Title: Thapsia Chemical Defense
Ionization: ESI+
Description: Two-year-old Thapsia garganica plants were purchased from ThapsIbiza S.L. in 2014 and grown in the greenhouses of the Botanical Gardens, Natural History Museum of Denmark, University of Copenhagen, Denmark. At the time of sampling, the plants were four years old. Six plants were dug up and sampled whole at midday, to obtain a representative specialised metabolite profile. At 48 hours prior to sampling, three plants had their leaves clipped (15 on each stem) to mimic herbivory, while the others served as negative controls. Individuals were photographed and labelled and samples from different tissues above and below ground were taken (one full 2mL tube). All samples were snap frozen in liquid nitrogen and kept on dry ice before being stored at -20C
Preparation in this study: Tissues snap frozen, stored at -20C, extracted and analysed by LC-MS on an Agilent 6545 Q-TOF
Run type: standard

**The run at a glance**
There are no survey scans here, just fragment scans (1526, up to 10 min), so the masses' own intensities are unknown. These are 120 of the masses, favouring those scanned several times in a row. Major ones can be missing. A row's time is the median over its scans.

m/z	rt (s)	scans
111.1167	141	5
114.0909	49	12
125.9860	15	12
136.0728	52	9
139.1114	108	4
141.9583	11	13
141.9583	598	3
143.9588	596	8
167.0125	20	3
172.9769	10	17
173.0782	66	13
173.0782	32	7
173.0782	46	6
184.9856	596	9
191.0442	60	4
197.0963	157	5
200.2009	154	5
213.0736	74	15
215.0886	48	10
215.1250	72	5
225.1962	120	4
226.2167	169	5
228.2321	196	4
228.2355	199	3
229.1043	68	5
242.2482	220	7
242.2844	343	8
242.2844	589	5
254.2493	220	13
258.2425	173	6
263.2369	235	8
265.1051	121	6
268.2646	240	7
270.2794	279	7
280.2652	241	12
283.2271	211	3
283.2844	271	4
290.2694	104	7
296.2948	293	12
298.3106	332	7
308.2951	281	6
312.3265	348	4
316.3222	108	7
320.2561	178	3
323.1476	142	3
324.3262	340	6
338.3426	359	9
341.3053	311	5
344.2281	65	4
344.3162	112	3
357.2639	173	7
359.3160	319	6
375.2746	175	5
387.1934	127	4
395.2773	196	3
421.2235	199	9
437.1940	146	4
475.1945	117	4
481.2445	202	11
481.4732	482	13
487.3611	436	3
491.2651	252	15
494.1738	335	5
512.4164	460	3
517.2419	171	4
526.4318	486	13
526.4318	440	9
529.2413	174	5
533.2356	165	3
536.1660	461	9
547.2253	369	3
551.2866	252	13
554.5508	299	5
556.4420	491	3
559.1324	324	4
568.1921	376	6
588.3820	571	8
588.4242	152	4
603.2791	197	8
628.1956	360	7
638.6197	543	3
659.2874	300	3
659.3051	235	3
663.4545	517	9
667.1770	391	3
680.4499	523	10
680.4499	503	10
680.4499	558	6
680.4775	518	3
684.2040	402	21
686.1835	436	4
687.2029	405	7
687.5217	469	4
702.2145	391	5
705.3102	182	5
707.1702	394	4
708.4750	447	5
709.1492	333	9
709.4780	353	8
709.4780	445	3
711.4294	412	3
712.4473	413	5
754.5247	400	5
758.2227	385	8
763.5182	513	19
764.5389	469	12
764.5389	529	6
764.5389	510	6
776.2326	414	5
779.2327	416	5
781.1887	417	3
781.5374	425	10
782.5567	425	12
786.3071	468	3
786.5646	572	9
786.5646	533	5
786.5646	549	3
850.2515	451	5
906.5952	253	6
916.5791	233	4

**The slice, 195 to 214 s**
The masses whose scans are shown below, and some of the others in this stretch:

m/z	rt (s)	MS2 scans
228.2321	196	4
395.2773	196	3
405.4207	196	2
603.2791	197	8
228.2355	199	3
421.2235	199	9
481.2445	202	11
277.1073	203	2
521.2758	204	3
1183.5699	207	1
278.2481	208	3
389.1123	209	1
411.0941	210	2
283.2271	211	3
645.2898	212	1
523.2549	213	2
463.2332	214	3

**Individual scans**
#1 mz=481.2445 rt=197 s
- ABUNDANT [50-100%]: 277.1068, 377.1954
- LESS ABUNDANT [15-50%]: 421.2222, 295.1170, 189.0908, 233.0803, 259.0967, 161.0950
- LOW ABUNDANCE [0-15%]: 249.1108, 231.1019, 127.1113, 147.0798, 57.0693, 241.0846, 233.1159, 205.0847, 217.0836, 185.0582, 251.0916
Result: Best ion formula, uncertain: C25H37O9+. Confidence 0.57.
Assigned peaks:
- 421.2222 C23H33O7+ (C2H4O2 lost)
- 377.1954 C21H29O6+ (C4H8O3 lost)
- 295.1170 C15H19O6+ (C10H18O3 lost)
- 277.1068 C15H17O5+
- 259.0967 C15H15O4+
- 251.0916 C13H15O5+
- 249.1108 C14H17O4+
- 241.0846 C15H13O3+
- 233.1159 C14H17O3+
- 233.0803 C13H13O4+
- 231.1019 C14H15O3+
- 205.0847 C12H13O3+
- 189.0908 C12H13O2+
- 185.0582 C12H9O2+
- 161.0950 C11H13O+
- 147.0798 C10H11O+
- 127.1113 C8H15O+
- 57.0693 C4H9+

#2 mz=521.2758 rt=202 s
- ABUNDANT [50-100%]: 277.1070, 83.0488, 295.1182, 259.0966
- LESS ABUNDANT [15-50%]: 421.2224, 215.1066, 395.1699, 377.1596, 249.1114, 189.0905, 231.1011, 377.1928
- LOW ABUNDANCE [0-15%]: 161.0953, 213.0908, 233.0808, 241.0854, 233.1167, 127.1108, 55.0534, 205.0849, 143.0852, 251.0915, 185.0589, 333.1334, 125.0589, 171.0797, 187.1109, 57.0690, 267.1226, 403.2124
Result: Ion C28H41O9+, likely [M+H]+ of C28H40O9; structure open. Confidence 0.86.
Assigned peaks:
- 421.2224 C23H33O7+ (C5H8O2 lost)
- 403.2124 C23H31O6+ (C5H10O3 lost)
- 395.1699 C20H27O8+ (C8H14O lost)
- 377.1928 C21H29O6+ (C7H12O3 lost)
- 377.1596 C20H25O7+ (C8H16O2 lost)
- 333.1334 C18H21O6+ (C10H20O3 lost)
- 295.1182 C15H19O6+
- 277.1070 C15H17O5+
- 267.1226 C14H19O5+
- 259.0966 C15H15O4+
- 251.0915 C13H15O5+
- 249.1114 C14H17O4+
- 241.0854 C15H13O3+
- 233.1167 C14H17O3+
- 233.0808 C13H13O4+
- 231.1011 C14H15O3+
- 215.1066 C14H15O2+
- 213.0908 C14H13O2+
- 205.0849 C12H13O3+
- 189.0905 C12H13O2+
- 187.1109 C13H15O+
- 185.0589 C12H9O2+
- 171.0797 C12H11O+
- 161.0953 C11H13O+
- 143.0852 C11H11+
- 127.1108 C8H15O+
- 125.0589 C7H9O2+
- 83.0488 C5H7O+
- 57.0690 C4H9+
- 55.0534 C4H7+

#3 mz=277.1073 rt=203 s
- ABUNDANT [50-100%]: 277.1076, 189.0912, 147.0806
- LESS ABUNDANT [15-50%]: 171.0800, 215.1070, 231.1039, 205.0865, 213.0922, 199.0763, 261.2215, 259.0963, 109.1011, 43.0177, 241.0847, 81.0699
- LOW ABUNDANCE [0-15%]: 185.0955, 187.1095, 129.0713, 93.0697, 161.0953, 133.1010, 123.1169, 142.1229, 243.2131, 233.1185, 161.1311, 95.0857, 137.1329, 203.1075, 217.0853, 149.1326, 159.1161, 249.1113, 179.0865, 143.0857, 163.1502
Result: The ion is C15H17O5+. Confidence 0.99.
Assigned peaks:
- 277.1076 C15H17O5+ precursor
- 259.0963 C15H15O4+ (H2O lost)
- 249.1113 C14H17O4+ (CO lost)
- 241.0847 C15H13O3+ (2 H2O lost)
- 217.0853 C13H13O3+ (C2H4O2 lost)
- 215.1070 C14H15O2+ (CH2O3 lost)
- 205.0865 C12H13O3+ (C3H4O2 lost)
- 203.1075 C13H15O2+ (C2H2O3 lost)
- 199.0763 C13H11O2+ (C2H6O3 lost)
- 189.0912 C12H13O2+ (C3H4O3 lost)
- 185.0955 C13H13O+ (C2H4O4 lost)
- 171.0800 C12H11O+ (C3H6O4 lost)
- 161.1311 C12H17+ (C3O5 lost)
- 161.0953 C11H13O+ (C4H4O4 lost)
- 159.1161 C12H15+ (C3H2O5 lost)
- 147.0806 C10H11O+ (C5H6O4 lost)
- 143.0857 C11H11+ (C4H6O5 lost)
- 133.1010 C10H13+ (C5H4O5 lost)
- 109.1011 C8H13+ (C7H4O5 lost)
- 95.0857 C7H11+ (C8H6O5 lost)
- 93.0697 C7H9+ (C8H8O5 lost)
- 81.0699 C6H9+ (C9H8O5 lost)
- 43.0177 C2H3O+

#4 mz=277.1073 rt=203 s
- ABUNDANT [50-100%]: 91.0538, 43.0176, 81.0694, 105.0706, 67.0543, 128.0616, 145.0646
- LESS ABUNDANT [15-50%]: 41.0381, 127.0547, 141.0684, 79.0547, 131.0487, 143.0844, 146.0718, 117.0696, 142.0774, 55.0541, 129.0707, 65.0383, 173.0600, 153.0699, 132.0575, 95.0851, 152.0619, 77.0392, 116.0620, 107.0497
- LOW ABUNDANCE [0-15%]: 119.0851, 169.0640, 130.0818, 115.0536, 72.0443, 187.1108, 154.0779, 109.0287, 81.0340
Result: The ion is C15H17O5+. Confidence 1.00.
Assigned peaks:
- 187.1108 C13H15O+ (C2H2O4 lost)
- 173.0600 C11H9O2+ (C4H8O3 lost)
- 169.0640 C12H9O+ (C3H8O4 lost)
- 154.0779 C12H10+•
- 153.0699 C12H9+ (C3H8O5 lost)
- 152.0619 C12H8+•
- 146.0718 C10H10O+•
- 145.0646 C10H9O+ (C5H8O4 lost)
- 143.0844 C11H11+ (C4H6O5 lost)
- 142.0774 C11H10+•
- 141.0684 C11H9+ (C4H8O5 lost)
- 132.0575 C9H8O+•
- 131.0487 C9H7O+ (C6H10O4 lost)
- 129.0707 C10H9+ (C5H8O5 lost)
- 128.0616 C10H8+•
- 127.0547 C10H7+ (C5H10O5 lost)
- 119.0851 C9H11+ (C6H6O5 lost)
- 117.0696 C9H9+ (C6H8O5 lost)
- 116.0620 C9H8+•
- 115.0536 C9H7+ (C6H10O5 lost)
- 109.0287 C6H5O2+ (C9H12O3 lost)
- 107.0497 C7H7O+ (C8H10O4 lost)
- 105.0706 C8H9+ (C7H8O5 lost)
- 95.0851 C7H11+ (C8H6O5 lost)
- 91.0538 C7H7+ (C8H10O5 lost)
- 81.0694 C6H9+ (C9H8O5 lost)
- 81.0340 C5H5O+ (C10H12O4 lost)
- 79.0547 C6H7+ (C9H10O5 lost)
- 77.0392 C6H5+
- 67.0543 C5H7+
- 65.0383 C5H5+
- 55.0541 C4H7+
- 43.0176 C2H3O+
- 41.0381 C3H5+

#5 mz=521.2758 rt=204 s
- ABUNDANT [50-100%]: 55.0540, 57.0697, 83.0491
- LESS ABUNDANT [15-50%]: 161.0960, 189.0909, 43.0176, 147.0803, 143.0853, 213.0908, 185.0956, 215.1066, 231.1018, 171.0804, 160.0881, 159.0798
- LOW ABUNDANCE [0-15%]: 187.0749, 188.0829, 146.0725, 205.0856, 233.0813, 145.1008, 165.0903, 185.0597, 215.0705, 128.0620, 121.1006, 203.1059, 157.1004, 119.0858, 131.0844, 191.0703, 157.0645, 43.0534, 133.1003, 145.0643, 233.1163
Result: Best ion formula, uncertain: C28H41O9+. Confidence 0.78.
Assigned peaks:
- 233.1163 C14H17O3+
- 233.0813 C13H13O4+
- 231.1018 C14H15O3+
- 215.1066 C14H15O2+
- 215.0705 C13H11O3+
- 213.0908 C14H13O2+
- 205.0856 C12H13O3+
- 203.1059 C13H15O2+
- 191.0703 C11H11O3+
- 189.0909 C12H13O2+
- 188.0829 C12H12O2+•
- 187.0749 C12H11O2+
- 185.0956 C13H13O+
- 185.0597 C12H9O2+
- 171.0804 C12H11O+
- 165.0903 C10H13O2+
- 161.0960 C11H13O+
- 160.0881 C11H12O+•
- 159.0798 C11H11O+
- 157.1004 C12H13+
- 157.0645 C11H9O+
- 147.0803 C10H11O+
- 146.0725 C10H10O+•
- 145.1008 C11H13+
- 145.0643 C10H9O+
- 143.0853 C11H11+
- 133.1003 C10H13+
- 131.0844 C10H11+
- 121.1006 C9H13+
- 119.0858 C9H11+
- 83.0491 C5H7O+
- 57.0697 C4H9+
- 55.0540 C4H7+
- 43.0534 C3H7+
- 43.0176 C2H3O+

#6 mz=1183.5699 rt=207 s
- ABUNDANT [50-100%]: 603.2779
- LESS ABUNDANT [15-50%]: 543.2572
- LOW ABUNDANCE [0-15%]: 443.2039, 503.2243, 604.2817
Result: The ion is C60H88NaO22+. Much of the strong signal is not assigned to this ion.

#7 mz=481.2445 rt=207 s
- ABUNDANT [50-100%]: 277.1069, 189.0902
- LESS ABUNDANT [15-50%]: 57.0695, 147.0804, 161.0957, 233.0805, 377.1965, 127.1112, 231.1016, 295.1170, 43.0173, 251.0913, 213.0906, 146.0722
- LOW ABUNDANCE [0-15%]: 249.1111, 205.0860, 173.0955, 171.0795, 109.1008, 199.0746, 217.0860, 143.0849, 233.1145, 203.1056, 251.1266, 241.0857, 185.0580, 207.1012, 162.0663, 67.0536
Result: Best ion formula, uncertain: C25H37O9+. Possibly formed in the source. Confidence 0.78.
Assigned peaks:
- 377.1965 C21H29O6+ (C4H8O3 lost)
- 295.1170 C15H19O6+ (C10H18O3 lost)
- 277.1069 C15H17O5+
- 251.1266 C14H19O4+
- 251.0913 C13H15O5+
- 249.1111 C14H17O4+
- 241.0857 C15H13O3+
- 233.0805 C13H13O4+
- 231.1016 C14H15O3+
- 217.0860 C13H13O3+
- 213.0906 C14H13O2+
- 207.1012 C12H15O3+
- 205.0860 C12H13O3+
- 203.1056 C13H15O2+
- 199.0746 C13H11O2+
- 189.0902 C12H13O2+
- 185.0580 C12H9O2+
- 173.0955 C12H13O+
- 171.0795 C12H11O+
- 161.0957 C11H13O+
- 147.0804 C10H11O+
- 146.0722 C10H10O+•
- 143.0849 C11H11+
- 127.1112 C8H15O+
- 109.1008 C8H13+
- 67.0536 C5H7+
- 57.0695 C4H9+
- 43.0173 C2H3O+

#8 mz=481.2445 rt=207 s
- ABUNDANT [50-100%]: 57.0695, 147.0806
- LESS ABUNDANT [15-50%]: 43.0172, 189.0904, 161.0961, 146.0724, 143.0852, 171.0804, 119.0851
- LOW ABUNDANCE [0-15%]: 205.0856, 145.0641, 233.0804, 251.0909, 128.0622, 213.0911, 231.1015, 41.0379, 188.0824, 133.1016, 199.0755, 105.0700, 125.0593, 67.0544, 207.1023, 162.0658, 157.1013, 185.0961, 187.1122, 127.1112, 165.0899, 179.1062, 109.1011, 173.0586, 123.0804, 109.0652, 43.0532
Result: Best ion formula, uncertain: C25H37O9+. Confidence 0.56.
Assigned peaks:
- 251.0909 C13H15O5+
- 233.0804 C13H13O4+
- 231.1015 C14H15O3+
- 213.0911 C14H13O2+
- 207.1023 C12H15O3+
- 205.0856 C12H13O3+
- 199.0755 C13H11O2+
- 189.0904 C12H13O2+
- 187.1122 C13H15O+
- 185.0961 C13H13O+
- 179.1062 C11H15O2+
- 173.0586 C11H9O2+
- 171.0804 C12H11O+
- 165.0899 C10H13O2+
- 161.0961 C11H13O+
- 157.1013 C12H13+
- 147.0806 C10H11O+
- 146.0724 C10H10O+•
- 145.0641 C10H9O+
- 143.0852 C11H11+
- 133.1016 C10H13+
- 128.0622 C10H8+•
- 127.1112 C8H15O+
- 125.0593 C7H9O2+
- 123.0804 C8H11O+
- 119.0851 C9H11+
- 109.1011 C8H13+
- 109.0652 C7H9O+
- 105.0700 C8H9+
- 67.0544 C5H7+
- 57.0695 C4H9+
- 43.0532 C3H7+
- 43.0172 C2H3O+
- 41.0379 C3H5+

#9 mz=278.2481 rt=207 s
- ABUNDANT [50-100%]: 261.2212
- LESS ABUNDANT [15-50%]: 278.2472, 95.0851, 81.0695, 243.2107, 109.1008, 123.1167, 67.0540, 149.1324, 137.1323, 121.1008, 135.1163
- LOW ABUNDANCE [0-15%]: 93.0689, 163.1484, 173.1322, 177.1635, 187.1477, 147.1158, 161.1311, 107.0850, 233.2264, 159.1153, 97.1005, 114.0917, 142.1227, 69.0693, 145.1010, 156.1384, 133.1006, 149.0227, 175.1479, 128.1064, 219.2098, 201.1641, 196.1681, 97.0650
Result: Probably FA 18:3 amide, C18H31NO, as [M+H]+. Confidence 0.74.
Assigned peaks:
- 278.2472 C18H32NO+ precursor
- 261.2212 C18H29O+ (NH3 lost)
- 243.2107 C18H27+ (H2O + NH3 lost)
- 233.2264 C17H29+ (CH3NO lost)
- 219.2098 C16H27+ (C2H5NO lost)
- 201.1641 C15H21+
- 196.1681 C12H22NO+ (C6H10 lost)
- 177.1635 C13H21+ (C5H11NO lost)
- 175.1479 C13H19+ (C5H13NO lost)
- 163.1484 C12H19+ (C6H13NO lost)
- 161.1311 C12H17+ (C6H15NO lost)
- 156.1384 C9H18NO+ (C9H14 lost)
- 149.1324 C11H17+ (C7H15NO lost)
- 147.1158 C11H15+ (C7H17NO lost)
- 145.1010 C11H13+
- 142.1227 C8H16NO+ (C10H16 lost)
- 137.1323 C10H17+ (C8H15NO lost)
- 135.1163 C10H15+ (C8H17NO lost)
- 133.1006 C10H13+ (C8H19NO lost)
- 128.1064 C7H14NO+ (C11H18 lost)
- 123.1167 C9H15+ (C9H17NO lost)
- 121.1008 C9H13+ (C9H19NO lost)
- 114.0917 C6H12NO+ (C12H20 lost)
- 109.1008 C8H13+ (C10H19NO lost)
- 107.0850 C8H11+ (C10H21NO lost)
- 97.1005 C7H13+ (C11H19NO lost)
- 97.0650 C6H9O+ (C12H23N lost)
- 95.0851 C7H11+ (C11H21NO lost)
- 93.0689 C7H9+ (C11H23NO lost)
- 81.0695 C6H9+ (C12H23NO lost)
- 69.0693 C5H9+
- 67.0540 C5H7+

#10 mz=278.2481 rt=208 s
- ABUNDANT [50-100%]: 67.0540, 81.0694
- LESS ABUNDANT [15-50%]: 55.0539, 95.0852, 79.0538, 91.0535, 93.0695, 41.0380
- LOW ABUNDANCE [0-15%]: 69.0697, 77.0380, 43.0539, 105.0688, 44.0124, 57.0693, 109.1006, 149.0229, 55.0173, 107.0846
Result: The ion is C18H32NO+. Confidence 0.98.
Assigned peaks:
- 109.1006 C8H13+ (C10H19NO lost)
- 107.0846 C8H11+ (C10H21NO lost)
- 105.0688 C8H9+ (C10H23NO lost)
- 95.0852 C7H11+ (C11H21NO lost)
- 93.0695 C7H9+ (C11H23NO lost)
- 91.0535 C7H7+ (C11H25NO lost)
- 81.0694 C6H9+ (C12H23NO lost)
- 79.0538 C6H7+ (C12H25NO lost)
- 77.0380 C6H5+
- 69.0697 C5H9+
- 67.0540 C5H7+
- 57.0693 C4H9+
- 55.0539 C4H7+
- 55.0173 C3H3O+
- 44.0124 CH2NO+
- 43.0539 C3H7+
- 41.0380 C3H5+

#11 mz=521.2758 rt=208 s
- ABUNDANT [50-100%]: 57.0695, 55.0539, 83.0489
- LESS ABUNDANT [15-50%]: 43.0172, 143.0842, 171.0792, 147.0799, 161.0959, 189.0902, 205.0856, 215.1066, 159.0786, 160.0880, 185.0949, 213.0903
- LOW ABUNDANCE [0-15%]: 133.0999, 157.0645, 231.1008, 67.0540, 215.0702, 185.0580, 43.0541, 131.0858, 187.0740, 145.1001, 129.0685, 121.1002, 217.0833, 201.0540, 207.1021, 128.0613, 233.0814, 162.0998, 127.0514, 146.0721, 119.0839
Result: Best ion formula, uncertain: C28H41O9+. Confidence 0.78.
Assigned peaks:
- 233.0814 C13H13O4+
- 231.1008 C14H15O3+
- 215.1066 C14H15O2+
- 215.0702 C13H11O3+
- 213.0903 C14H13O2+
- 207.1021 C12H15O3+
- 205.0856 C12H13O3+
- 201.0540 C12H9O3+
- 189.0902 C12H13O2+
- 187.0740 C12H11O2+
- 185.0949 C13H13O+
- 185.0580 C12H9O2+
- 171.0792 C12H11O+
- 161.0959 C11H13O+
- 160.0880 C11H12O+•
- 157.0645 C11H9O+
- 147.0799 C10H11O+
- 145.1001 C11H13+
- 143.0842 C11H11+
- 133.0999 C10H13+
- 131.0858 C10H11+
- 129.0685 C10H9+
- 121.1002 C9H13+
- 83.0489 C5H7O+
- 67.0540 C5H7+
- 57.0695 C4H9+
- 55.0539 C4H7+
- 43.0541 C3H7+
- 43.0172 C2H3O+

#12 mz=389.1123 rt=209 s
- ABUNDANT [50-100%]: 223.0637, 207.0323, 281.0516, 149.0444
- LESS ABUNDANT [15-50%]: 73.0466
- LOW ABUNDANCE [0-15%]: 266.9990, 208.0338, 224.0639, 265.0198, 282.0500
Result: Likely siloxane background ion. Confidence 0.95.

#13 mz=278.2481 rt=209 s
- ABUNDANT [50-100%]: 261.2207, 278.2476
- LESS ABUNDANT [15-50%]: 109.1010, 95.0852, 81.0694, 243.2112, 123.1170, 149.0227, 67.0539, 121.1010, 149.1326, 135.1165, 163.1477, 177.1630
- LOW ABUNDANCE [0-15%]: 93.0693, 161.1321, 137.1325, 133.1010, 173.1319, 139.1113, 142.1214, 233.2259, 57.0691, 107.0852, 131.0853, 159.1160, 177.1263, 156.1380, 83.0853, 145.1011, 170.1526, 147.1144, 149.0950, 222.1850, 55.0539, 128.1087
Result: Probably FA 18:3 amide, C18H31NO, as [M+H]+. Confidence 0.73.
Assigned peaks:
- 278.2476 C18H32NO+ precursor
- 261.2207 C18H29O+ (NH3 lost)
- 243.2112 C18H27+ (H2O + NH3 lost)
- 233.2259 C17H29+ (CH3NO lost)
- 222.1850 C14H24NO+ (C4H8 lost)
- 177.1630 C13H21+ (C5H11NO lost)
- 177.1263 C12H17O+ (C6H15N lost)
- 170.1526 C10H20NO+ (C8H12 lost)
- 163.1477 C12H19+ (C6H13NO lost)
- 161.1321 C12H17+ (C6H15NO lost)
- 156.1380 C9H18NO+ (C9H14 lost)
- 149.1326 C11H17+ (C7H15NO lost)
- 149.0950 C10H13O+ (C8H19N lost)
- 145.1011 C11H13+
- 142.1214 C8H16NO+ (C10H16 lost)
- 139.1113 C9H15O+ (C9H17N lost)
- 137.1325 C10H17+ (C8H15NO lost)
- 135.1165 C10H15+ (C8H17NO lost)
- 133.1010 C10H13+ (C8H19NO lost)
- 131.0853 C10H11+
- 123.1170 C9H15+ (C9H17NO lost)
- 121.1010 C9H13+ (C9H19NO lost)
- 109.1010 C8H13+ (C10H19NO lost)
- 107.0852 C8H11+ (C10H21NO lost)
- 95.0852 C7H11+ (C11H21NO lost)
- 93.0693 C7H9+ (C11H23NO lost)
- 83.0853 C6H11+ (C12H21NO lost)
- 81.0694 C6H9+ (C12H23NO lost)
- 67.0539 C5H7+
- 57.0691 C4H9+
- 55.0539 C4H7+

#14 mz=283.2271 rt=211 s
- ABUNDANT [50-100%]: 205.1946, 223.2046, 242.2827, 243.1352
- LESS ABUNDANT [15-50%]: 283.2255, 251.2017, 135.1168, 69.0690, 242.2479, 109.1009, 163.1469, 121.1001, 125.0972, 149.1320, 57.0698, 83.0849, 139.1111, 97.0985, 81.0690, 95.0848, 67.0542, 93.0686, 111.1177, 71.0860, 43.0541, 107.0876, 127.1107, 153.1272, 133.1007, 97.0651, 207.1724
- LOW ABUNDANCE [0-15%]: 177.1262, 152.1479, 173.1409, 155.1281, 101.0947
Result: Best ion formula, uncertain: C17H31O3+. Confidence 0.90.
Assigned peaks:
- 283.2255 C17H31O3+ precursor
- 251.2017 C16H27O2+ (CH4O lost)
- 223.2046 C15H27O+ (C2H4O2 lost)
- 207.1724 C14H23O+ (C3H8O2 lost)
- 205.1946 C15H25+ (C2H6O3 lost)
- 163.1469 C12H19+ (C5H12O3 lost)
- 153.1272 C10H17O+ (C7H14O2 lost)
- 149.1320 C11H17+ (C6H14O3 lost)
- 139.1111 C9H15O+ (C8H16O2 lost)
- 135.1168 C10H15+ (C7H16O3 lost)
- 133.1007 C10H13+
- 127.1107 C8H15O+ (C9H16O2 lost)
- 121.1001 C9H13+ (C8H18O3 lost)
- 111.1177 C8H15+ (C9H16O3 lost)
- 109.1009 C8H13+ (C9H18O3 lost)
- 101.0947 C6H13O+ (C11H18O2 lost)
- 97.0651 C6H9O+ (C11H22O2 lost)
- 95.0848 C7H11+ (C10H20O3 lost)
- 93.0686 C7H9+ (C10H22O3 lost)
- 83.0849 C6H11+
- 81.0690 C6H9+
- 71.0860 C5H11+
- 69.0690 C5H9+
- 67.0542 C5H7+
- 57.0698 C4H9+
- 43.0541 C3H7+

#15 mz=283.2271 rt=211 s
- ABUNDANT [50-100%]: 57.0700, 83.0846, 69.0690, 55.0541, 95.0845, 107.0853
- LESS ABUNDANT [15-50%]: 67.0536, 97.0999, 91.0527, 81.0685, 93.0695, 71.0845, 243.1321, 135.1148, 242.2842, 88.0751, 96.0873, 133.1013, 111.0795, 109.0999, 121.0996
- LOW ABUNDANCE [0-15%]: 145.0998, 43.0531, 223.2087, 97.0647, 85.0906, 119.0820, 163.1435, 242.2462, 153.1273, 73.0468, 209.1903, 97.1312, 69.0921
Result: Best ion formula, uncertain: C17H31O3+. This scan alone may not settle the call. Confidence 0.87.
Assigned peaks:
- 209.1903 C14H25O+ (C3H6O2 lost)
- 153.1273 C10H17O+ (C7H14O2 lost)
- 145.0998 C11H13+
- 133.1013 C10H13+
- 121.0996 C9H13+ (C8H18O3 lost)
- 111.0795 C7H11O+ (C10H20O2 lost)
- 109.0999 C8H13+ (C9H18O3 lost)
- 107.0853 C8H11+ (C9H20O3 lost)
- 97.0999 C7H13+ (C10H18O3 lost)
- 97.0647 C6H9O+ (C11H22O2 lost)
- 95.0845 C7H11+ (C10H20O3 lost)
- 93.0695 C7H9+ (C10H22O3 lost)
- 83.0846 C6H11+
- 81.0685 C6H9+
- 71.0845 C5H11+
- 69.0690 C5H9+
- 67.0536 C5H7+
- 57.0700 C4H9+
- 55.0541 C4H7+
- 43.0531 C3H7+

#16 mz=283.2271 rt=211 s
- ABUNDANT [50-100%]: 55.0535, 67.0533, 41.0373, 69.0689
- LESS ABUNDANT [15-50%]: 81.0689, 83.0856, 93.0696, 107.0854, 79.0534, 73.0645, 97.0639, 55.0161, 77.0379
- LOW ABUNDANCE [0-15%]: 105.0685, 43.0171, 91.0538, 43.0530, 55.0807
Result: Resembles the [M+H]+ spectrum of FA 18:2 (m/z 281.2475); the precursor differs by +O -CH2. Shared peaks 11, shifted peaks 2. Ion C17H31O3+, neutral C17H30O3. The formula is firmer than the structure.
Assigned peaks:
- 97.0639 C6H9O+ (C11H22O2 lost)
- 93.0696 C7H9+ (C10H22O3 lost)
- 83.0856 C6H11+
- 81.0689 C6H9+
- 79.0534 C6H7+
- 77.0379 C6H5+
- 69.0689 C5H9+
- 67.0533 C5H7+
- 55.0535 C4H7+
- 43.0530 C3H7+
- 43.0171 C2H3O+
- 41.0373 C3H5+

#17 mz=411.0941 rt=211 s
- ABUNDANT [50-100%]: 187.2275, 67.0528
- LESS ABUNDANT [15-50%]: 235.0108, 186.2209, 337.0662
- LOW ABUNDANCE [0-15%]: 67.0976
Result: Likely siloxane background ion. This scan alone may not settle the call. Confidence 0.93.

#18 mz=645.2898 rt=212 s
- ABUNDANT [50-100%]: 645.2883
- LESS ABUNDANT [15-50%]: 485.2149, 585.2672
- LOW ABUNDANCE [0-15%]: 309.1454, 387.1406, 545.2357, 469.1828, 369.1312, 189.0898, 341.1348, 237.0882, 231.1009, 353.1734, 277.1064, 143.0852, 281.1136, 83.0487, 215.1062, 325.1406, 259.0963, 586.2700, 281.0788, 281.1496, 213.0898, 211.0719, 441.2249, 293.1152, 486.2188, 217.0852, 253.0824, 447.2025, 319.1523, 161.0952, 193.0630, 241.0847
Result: Ion C32H46NaO12+, likely [M+Na]+ of C32H46O12; structure open. Confidence 0.85.
Assigned peaks:
- 645.2883 C32H46NaO12+ precursor
- 469.1828 C24H30NaO8+ (C8H16O4 lost)
- 447.2025 C24H31O8+ (C8H15NaO4 lost)
- 341.1348 C18H22NaO5+
- 281.1496 C17H22NaO2+
- 281.1136 C16H18NaO3+
- 277.1064 C15H17O5+
- 259.0963 C15H15O4+
- 253.0824 C14H14NaO3+
- 241.0847 C15H13O3+
- 237.0882 C14H14NaO2+
- 231.1009 C14H15O3+
- 217.0852 C13H13O3+
- 215.1062 C14H15O2+
- 213.0898 C14H13O2+
- 211.0719 C12H12NaO2+
- 189.0898 C12H13O2+
- 161.0952 C11H13O+
- 143.0852 C11H11+
- 83.0487 C5H7O+
Structure candidates for C32H46O12 [M+Na]+, most likely first:
- thapsigargicin, CC=C(C)C(=O)OC1C(C)=C2C(C1OC(=O)CCCCC)C(C)(OC(C)=O)CC(OC(=O)CCC)C1(O)C2OC(=O)C1(C)O (0.43)
- CC=C(C)C(=O)OC1C(C)=C2C(C1OC(=O)CCCCCCC)C(C)(OC(C)=O)CC(OC(C)=O)C1(O)C2OC(=O)C1(C)O (0.08)
- CC=C(C)C(=O)OC1C(C)=C2C(C1OC(=O)CCCC)C(C)(OC(C)=O)CC(OC(=O)C(C)CC)C1(O)C2OC(=O)C1(C)O (0.05)
- not listed (0.44)

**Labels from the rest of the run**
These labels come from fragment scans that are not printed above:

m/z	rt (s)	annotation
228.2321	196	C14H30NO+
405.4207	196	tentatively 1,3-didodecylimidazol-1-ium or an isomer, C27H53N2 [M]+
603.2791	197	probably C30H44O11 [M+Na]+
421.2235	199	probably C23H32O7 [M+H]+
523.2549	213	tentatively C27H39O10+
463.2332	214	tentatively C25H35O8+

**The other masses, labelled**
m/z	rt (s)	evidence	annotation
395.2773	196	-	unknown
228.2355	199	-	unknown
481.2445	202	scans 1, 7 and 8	tentatively C25H37O9+
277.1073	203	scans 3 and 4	C15H17O5+
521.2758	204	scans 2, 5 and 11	probably C28H40O9 [M+H]+
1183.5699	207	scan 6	probably C60H88NaO22+ (the spectrum may be mixed)
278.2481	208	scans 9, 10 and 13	likely FA 18:3 amide, C18H31NO [M+H]+
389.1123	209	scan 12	probably a siloxane background ion
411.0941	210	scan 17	probably a siloxane background ion
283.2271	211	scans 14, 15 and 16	probably C17H30O3 [M+H]+
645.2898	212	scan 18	probably C32H46O12 [M+Na]+